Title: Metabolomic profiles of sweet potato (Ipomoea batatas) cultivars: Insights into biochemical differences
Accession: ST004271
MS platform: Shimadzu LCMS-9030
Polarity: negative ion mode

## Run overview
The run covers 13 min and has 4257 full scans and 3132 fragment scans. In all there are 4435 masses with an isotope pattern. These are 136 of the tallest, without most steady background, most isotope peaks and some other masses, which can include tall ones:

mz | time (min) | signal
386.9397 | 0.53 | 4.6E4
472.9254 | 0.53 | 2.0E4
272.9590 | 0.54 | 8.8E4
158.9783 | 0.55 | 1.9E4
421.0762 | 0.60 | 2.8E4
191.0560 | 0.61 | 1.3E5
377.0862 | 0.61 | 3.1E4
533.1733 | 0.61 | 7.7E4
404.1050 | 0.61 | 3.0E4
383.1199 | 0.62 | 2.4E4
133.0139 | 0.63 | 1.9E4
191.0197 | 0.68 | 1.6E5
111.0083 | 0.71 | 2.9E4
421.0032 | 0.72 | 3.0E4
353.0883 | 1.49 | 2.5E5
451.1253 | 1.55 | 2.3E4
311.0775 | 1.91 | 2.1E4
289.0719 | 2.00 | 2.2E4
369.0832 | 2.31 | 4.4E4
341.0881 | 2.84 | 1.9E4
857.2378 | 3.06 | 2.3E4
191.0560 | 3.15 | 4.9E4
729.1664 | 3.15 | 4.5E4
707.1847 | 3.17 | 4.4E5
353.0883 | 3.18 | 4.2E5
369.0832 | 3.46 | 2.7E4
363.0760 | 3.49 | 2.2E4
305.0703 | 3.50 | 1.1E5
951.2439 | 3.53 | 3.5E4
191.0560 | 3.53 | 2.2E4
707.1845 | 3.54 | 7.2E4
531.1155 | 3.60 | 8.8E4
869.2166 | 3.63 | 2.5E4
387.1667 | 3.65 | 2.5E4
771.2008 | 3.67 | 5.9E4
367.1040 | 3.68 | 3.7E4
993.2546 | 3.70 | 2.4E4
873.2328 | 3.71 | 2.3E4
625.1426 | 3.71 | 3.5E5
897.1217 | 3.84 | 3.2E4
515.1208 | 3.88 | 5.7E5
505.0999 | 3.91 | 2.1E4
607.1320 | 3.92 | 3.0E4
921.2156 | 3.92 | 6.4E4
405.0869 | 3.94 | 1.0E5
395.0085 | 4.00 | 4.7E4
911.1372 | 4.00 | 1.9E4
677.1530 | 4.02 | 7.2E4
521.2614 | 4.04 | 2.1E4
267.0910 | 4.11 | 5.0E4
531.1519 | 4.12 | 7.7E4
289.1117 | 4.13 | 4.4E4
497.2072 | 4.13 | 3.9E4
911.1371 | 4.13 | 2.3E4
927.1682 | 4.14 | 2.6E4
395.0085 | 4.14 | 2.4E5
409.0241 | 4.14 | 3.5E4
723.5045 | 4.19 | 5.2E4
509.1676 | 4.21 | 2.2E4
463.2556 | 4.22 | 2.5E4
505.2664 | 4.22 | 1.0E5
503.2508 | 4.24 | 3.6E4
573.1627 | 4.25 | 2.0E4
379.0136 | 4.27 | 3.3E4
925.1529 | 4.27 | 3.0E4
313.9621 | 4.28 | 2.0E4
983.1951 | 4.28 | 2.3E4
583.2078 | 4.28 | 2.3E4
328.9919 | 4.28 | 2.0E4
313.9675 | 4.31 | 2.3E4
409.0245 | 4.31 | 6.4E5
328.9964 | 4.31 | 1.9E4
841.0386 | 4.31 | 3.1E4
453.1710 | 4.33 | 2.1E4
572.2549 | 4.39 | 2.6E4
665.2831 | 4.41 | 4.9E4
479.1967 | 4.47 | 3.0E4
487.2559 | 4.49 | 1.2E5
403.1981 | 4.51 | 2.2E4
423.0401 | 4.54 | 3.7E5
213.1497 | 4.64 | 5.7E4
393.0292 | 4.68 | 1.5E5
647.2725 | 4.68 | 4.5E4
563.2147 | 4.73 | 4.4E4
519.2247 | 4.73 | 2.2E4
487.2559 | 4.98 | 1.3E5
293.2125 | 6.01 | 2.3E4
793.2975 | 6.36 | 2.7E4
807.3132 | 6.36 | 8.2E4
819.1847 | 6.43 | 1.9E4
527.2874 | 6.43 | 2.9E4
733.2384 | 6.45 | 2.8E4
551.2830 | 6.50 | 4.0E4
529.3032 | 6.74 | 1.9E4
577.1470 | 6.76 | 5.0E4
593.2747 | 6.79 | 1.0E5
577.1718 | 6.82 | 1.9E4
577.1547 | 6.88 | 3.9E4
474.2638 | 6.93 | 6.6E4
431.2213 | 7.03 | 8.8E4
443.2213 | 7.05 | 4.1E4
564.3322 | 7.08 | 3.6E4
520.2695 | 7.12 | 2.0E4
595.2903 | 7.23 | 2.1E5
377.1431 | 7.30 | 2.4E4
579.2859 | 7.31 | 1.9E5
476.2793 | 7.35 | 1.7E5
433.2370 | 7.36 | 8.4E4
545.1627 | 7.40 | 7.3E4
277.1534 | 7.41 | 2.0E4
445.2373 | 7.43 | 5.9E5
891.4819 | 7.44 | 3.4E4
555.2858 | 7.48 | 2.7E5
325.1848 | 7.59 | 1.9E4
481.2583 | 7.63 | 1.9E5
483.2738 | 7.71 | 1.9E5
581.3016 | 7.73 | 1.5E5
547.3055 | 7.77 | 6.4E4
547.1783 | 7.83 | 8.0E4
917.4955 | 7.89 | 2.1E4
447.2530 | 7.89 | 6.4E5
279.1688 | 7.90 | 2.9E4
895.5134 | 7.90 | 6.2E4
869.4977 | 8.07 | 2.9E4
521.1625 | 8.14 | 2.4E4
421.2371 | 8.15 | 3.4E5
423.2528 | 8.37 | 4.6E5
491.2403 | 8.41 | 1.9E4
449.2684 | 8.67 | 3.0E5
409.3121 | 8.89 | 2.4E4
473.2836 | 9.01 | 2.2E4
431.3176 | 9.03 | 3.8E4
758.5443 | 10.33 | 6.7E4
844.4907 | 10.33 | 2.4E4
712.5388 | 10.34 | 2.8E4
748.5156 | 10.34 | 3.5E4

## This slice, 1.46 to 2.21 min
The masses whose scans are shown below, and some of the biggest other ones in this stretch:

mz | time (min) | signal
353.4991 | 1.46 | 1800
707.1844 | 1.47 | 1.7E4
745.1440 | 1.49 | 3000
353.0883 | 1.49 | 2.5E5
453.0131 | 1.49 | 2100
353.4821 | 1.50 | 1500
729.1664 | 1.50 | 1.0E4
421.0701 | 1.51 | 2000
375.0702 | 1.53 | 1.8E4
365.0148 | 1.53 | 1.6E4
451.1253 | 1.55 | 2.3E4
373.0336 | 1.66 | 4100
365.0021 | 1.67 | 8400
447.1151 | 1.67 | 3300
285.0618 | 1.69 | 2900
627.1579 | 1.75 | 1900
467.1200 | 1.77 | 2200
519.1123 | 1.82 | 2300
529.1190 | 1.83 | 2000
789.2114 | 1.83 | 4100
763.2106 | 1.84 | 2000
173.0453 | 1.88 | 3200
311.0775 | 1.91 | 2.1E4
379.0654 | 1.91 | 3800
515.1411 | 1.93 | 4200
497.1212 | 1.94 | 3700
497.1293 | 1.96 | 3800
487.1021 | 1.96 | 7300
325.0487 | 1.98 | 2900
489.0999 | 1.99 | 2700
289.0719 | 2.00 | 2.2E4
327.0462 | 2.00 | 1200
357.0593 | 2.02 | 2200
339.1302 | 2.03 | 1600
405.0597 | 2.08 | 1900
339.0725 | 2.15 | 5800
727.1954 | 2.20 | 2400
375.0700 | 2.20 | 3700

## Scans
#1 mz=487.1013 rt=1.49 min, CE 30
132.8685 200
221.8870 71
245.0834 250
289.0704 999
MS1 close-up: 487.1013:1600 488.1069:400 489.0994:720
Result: [M+Cl]- of C21H24O11; a weak lead is Catechin 7-O-glucopyranoside, OCC1OC(Oc2cc(O)c3c(c2)OC(c2ccc(O)c(O)c2)C(O)C3)C(O)C(O)C1O or something close to it. Another ion of the same compound would help confirm this. (p = 0.52)

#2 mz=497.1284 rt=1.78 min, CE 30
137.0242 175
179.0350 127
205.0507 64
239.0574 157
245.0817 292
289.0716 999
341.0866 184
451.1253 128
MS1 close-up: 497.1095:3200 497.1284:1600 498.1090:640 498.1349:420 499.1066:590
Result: This mass peaks at the same time as that of scan 1, and the two masses fit one molecule, C21H24O11, as [M+Cl]- there and [M+HCOO]- here. That would make the ion C22H25O13-.
Peaks: 137.0242 = C7H5O3-; 179.0350 = C9H7O4-; 205.0507 = C11H9O4-; 245.0817 = C14H13O4-; 289.0716 = C15H13O6-; 341.0866 = C15H17O9-; 451.1253 = C21H23O11- (loss of CH2O2)

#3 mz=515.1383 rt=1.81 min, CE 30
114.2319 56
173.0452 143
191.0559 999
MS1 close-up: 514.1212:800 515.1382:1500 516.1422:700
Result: [M-H]- of C22H28O14; a weak lead is O=C(C=Cc1ccc(OC2OC(CO)C(O)C(O)C2O)c(O)c1)OC1CC(O)(C(=O)O)CC(O)C1O or something close to it. (p = 0.51).
Peaks: 173.0452 = C7H9O5-; 191.0559 = C7H11O6-
Possible structures for C22H28O14 [M-H]- (probability): O=C(C=Cc1ccc(OC2OC(CO)C(O)C(O)C2O)c(O)c1)OC1CC(O)(C(=O)O)CC(O)C1O: 16%; 4-O-(4-O-glucopyranosylcaffeoyl)quinic acid, O=C(C=Cc1ccc(OC2OC(CO)C(O)C(O)C2O)c(O)c1)OC1C(O)CC(O)(C(=O)O)CC1O: 6%; other: 78%

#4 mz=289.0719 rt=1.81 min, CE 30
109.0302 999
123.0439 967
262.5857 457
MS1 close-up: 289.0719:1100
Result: Composition C15H13O6-; not identified further. A better scan would help confirm this.

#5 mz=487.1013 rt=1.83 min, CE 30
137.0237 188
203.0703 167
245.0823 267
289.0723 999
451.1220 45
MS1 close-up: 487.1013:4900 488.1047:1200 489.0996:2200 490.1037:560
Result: Likely formula C21H24O11 ([M+Cl]-, ion C21H24ClO11-). (p = 0.79).
Peaks: 137.0237 = C7H5O3-; 203.0703 = C12H11O3-; 245.0823 = C14H13O4-; 289.0723 = C15H13O6-; 451.1220 = C21H23O11- (loss of HCl)

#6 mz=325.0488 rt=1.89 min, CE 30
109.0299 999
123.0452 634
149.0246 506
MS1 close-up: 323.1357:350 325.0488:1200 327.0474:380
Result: Elutes with scan 4, and the two masses fit one molecule, C15H14O6, as [M-H]- there and [M+Cl]- here. So this ion is probably C15H14ClO6-.
Peaks: 109.0299 = C6H5O2-; 123.0452 = C7H7O2-; 149.0246 = C8H5O3-
Possible structures for C15H14O6 [M+Cl]- (probability): Fisetinidol-4beta-ol, Oc1ccc2c(c1)OC(c1ccc(O)c(O)c1)C(O)C2O: 10%; epicatechin, Oc1cc(O)c2c(c1)OC(c1ccc(O)c(O)c1)C(O)C2: 6%; other: 84%

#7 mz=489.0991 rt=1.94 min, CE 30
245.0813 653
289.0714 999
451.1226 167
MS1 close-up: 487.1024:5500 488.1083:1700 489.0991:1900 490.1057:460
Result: Best ion formula, uncertain: C21H24ClO11-. What was isolated is the M+2 isotope of that ion. (p = 0.59)

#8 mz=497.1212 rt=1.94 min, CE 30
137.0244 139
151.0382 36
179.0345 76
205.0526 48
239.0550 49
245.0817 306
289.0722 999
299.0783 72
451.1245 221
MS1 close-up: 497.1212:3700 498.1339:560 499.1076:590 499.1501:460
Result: Tentative formulas, best first: C24H21N2O10- 0.29. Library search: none.

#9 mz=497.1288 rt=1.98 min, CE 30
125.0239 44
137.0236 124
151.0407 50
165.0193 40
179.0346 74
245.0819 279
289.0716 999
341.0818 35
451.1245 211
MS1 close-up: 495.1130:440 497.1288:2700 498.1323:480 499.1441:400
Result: This mass peaks at the same time as that of scan 1, and together they fit one molecule, C21H24O11, as [M+Cl]- there and [M+HCOO]- here. So this ion is probably C22H25O13-.
Peaks: 125.0239 = C6H5O3-; 137.0236 = C7H5O3-; 151.0407 = C8H7O3-; 179.0346 = C9H7O4-; 245.0819 = C14H13O4-; 289.0716 = C15H13O6-; 451.1245 = C21H23O11- (loss of CH2O2)

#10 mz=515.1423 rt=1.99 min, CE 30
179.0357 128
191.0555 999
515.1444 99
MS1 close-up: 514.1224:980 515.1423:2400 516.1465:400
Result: [M-H]- of C22H28O14; a weak lead is O=C(C=Cc1ccc(OC2OC(CO)C(O)C(O)C2O)c(O)c1)OC1CC(O)(C(=O)O)CC(O)C1O or something close to it. A better scan would help confirm this. (p = 0.51).
Peaks: 179.0357 = C9H7O4-; 191.0555 = C7H11O6-; 515.1444 = C22H27O14- precursor
Possible structures for C22H28O14 [M-H]- (probability): O=C(C=Cc1ccc(OC2OC(CO)C(O)C(O)C2O)c(O)c1)OC1CC(O)(C(=O)O)CC(O)C1O: 15%; 4-O-(4-O-glucopyranosylcaffeoyl)quinic acid, O=C(C=Cc1ccc(OC2OC(CO)C(O)C(O)C2O)c(O)c1)OC1C(O)CC(O)(C(=O)O)CC1O: 5%; other: 80%

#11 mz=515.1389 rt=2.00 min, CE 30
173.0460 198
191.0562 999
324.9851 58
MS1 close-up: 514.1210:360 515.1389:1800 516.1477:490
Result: [M-H]- of C22H28O14; a weak lead is O=C(C=Cc1ccc(OC2OC(CO)C(O)C(O)C2O)c(O)c1)OC1CC(O)(C(=O)O)CC(O)C1O or something close to it. (p = 0.51).
Peaks: 173.0460 = C7H9O5-; 191.0562 = C7H11O6-
Possible structures for C22H28O14 [M-H]- (probability): O=C(C=Cc1ccc(OC2OC(CO)C(O)C(O)C2O)c(O)c1)OC1CC(O)(C(=O)O)CC(O)C1O: 16%; 4-O-(4-O-glucopyranosylcaffeoyl)quinic acid, O=C(C=Cc1ccc(OC2OC(CO)C(O)C(O)C2O)c(O)c1)OC1C(O)CC(O)(C(=O)O)CC1O: 6%; other: 78%

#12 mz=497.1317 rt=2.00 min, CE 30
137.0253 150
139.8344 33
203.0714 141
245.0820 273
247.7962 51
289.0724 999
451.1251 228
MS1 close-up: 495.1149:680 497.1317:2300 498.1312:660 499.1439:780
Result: This mass peaks at the same time as that of scan 1, and together they fit one molecule, C21H24O11, as [M+Cl]- there and [M+HCOO]- here. The ion is then C22H25O13-.
Peaks: 203.0714 = C12H11O3-; 245.0820 = C14H13O4-; 289.0724 = C15H13O6-; 451.1251 = C21H23O11- (loss of CH2O2)

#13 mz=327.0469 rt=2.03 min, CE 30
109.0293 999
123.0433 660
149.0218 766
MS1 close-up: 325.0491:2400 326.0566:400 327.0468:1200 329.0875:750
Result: Best ion formula, uncertain: C15H14ClO6-. What was isolated is the M+2 isotope of that ion.

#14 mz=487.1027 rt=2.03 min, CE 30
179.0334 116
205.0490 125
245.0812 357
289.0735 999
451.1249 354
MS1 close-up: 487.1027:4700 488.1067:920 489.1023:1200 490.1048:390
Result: Composition C21H24ClO11-; not identified further. Another ion of the same compound would help confirm this.

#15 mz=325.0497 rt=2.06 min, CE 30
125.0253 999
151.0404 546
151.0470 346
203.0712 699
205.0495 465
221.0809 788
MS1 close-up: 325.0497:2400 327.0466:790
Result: This mass peaks at the same time as that of scan 4, and together they fit one molecule, C15H14O6, as [M-H]- there and [M+Cl]- here. So this ion is probably C15H14ClO6-.
Peaks: 151.0404 = C8H7O3-; 203.0712 = C12H11O3-; 205.0495 = C11H9O4-; 221.0809 = C12H13O4-

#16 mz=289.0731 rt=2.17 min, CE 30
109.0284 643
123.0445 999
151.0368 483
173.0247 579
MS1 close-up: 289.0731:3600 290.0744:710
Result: This mass peaks at the same time as that of scan 6, and together they fit one molecule, C15H14O6, as [M+Cl]- there and [M-H]- here. [M-H]- of C15H14O6; a weak lead is epicatechin, Oc1cc(O)c2c(c1)OC(c1ccc(O)c(O)c1)C(O)C2 or something close to it. (p = 0.60).
Peaks: 109.0284 = C6H5O2-; 123.0445 = C7H7O2-
Possible structures for C15H14O6 [M-H]- (probability): epicatechin, Oc1cc(O)c2c(c1)OC(c1ccc(O)c(O)c1)C(O)C2: 28%; Fisetinidol-4beta-ol, Oc1ccc2c(c1)OC(c1ccc(O)c(O)c1)C(O)C2O: 19%; Mesquitol, Oc1ccc(C2Oc3c(ccc(O)c3O)CC2O)cc1O: 9%; Oc1cc(O)c(CC2OC2c2ccc(O)c(O)c2)c(O)c1: 3%; 2-(3,4-dihydroxyphenyl)-3,4-dihydro-2H-chromene-3,6,7-triol, Oc1ccc(C2Oc3cc(O)c(O)cc3CC2O)cc1O: 3%; other: 38%

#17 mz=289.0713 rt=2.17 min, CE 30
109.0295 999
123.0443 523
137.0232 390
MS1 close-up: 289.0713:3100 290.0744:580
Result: This mass peaks at the same time as that of scan 6, and together they fit one molecule, C15H14O6, as [M+Cl]- there and [M-H]- here. The ion is then C15H13O6-.
Peaks: 109.0295 = C6H5O2-; 123.0443 = C7H7O2-
Possible structures for C15H14O6 [M-H]- (probability): Fisetinidol-4beta-ol, Oc1ccc2c(c1)OC(c1ccc(O)c(O)c1)C(O)C2O: 11%; O=C1CC2=C(C=C(O)CC2O)OC1c1ccc(O)c(O)c1: 7%; other: 82%

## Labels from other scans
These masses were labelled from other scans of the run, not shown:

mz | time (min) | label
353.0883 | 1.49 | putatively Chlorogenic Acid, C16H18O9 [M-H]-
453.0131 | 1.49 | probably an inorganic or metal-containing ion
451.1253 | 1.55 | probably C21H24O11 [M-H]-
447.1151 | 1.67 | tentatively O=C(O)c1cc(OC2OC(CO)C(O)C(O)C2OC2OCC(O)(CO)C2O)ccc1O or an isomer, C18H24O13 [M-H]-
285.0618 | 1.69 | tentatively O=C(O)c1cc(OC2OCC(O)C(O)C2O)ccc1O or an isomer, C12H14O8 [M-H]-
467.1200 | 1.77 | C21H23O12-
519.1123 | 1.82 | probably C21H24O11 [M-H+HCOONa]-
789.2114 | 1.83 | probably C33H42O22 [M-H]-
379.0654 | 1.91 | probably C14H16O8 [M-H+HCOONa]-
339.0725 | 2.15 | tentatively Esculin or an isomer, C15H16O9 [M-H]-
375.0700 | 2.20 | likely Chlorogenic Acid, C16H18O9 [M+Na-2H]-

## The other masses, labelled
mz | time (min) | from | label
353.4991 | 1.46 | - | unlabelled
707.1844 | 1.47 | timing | probably [2M-H]- of the molecule that gives 353.0883 (putatively Chlorogenic Acid)
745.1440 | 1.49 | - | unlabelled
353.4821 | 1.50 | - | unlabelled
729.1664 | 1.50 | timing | probably [2M+Na-2H]- of the molecule that gives 353.0883 (putatively Chlorogenic Acid)
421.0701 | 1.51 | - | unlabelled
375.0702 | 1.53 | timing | probably [M+Na-2H]- of the molecule that gives 353.0883 (putatively Chlorogenic Acid)
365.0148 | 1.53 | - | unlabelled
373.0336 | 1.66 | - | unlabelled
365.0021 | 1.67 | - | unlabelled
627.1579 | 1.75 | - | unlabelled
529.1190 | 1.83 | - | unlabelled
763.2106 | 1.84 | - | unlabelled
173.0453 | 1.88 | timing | probably an in-source fragment of the molecule that gives 515.1411 (C22H28O14)
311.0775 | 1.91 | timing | probably [M-H]- of the molecule that gives 379.0654 (C14H16O8)
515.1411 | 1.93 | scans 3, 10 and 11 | tentatively O=C(C=Cc1ccc(OC2OC(CO)C(O)C(O)C2O)c(O)c1)OC1CC(O)(C(=O)O)CC(O)C1O or an isomer, C22H28O14 [M-H]-
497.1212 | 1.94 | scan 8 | unlabelled
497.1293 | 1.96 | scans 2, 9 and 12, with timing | probably [M+HCOO]- of the molecule that gives 487.1021 (tentatively Catechin 7-O-glucopyranoside or an isomer)
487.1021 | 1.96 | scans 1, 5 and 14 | tentatively Catechin 7-O-glucopyranoside or an isomer, C21H24O11 [M+Cl]-
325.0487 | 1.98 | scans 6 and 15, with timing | probably [M+Cl]- of the molecule that gives 289.0719 (tentatively epicatechin or an isomer)
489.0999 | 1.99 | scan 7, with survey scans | probably an isotope peak of 487.1021
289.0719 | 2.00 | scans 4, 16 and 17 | tentatively epicatechin or an isomer, C15H14O6 [M-H]-
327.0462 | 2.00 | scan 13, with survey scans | probably an isotope peak of 325.0487
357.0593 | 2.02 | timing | probably [M-H+HCOONa]- of the molecule that gives 289.0719 (tentatively epicatechin or an isomer)
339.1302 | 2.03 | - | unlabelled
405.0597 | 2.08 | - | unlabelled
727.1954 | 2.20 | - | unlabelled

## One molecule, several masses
- At 1.49 min, 4 masses probably come from one molecule, putatively Chlorogenic Acid (C16H18O9): 353.0883 [M-H]-, 375.0702 [M+Na-2H]-, 707.1844 [2M-H]- and 729.1664 [2M+Na-2H]-.
- At 1.91 min, 2 masses probably come from one molecule, C14H16O8: 379.0654 [M-H+HCOONa]- and 311.0775 [M-H]-.
- At 1.93 min, 2 masses probably come from one molecule, tentatively O=C(C=Cc1ccc(OC2OC(CO)C(O)C(O)C2O)c(O)c1)OC1CC(O)(C(=O)O)CC(O)C1O or an isomer (C22H28O14): 515.1411 [M-H]- and 173.0453 fragment.
- At 1.96 min, 2 masses probably come from one molecule, tentatively Catechin 7-O-glucopyranoside or an isomer (C21H24O11): 487.1021 [M+Cl]- and 497.1293 [M+HCOO]-.
- At 2.00 min, 3 masses probably come from one molecule, tentatively epicatechin or an isomer (C15H14O6): 289.0719 [M-H]-, 325.0487 [M+Cl]- and 357.0593 [M-H+HCOONa]-.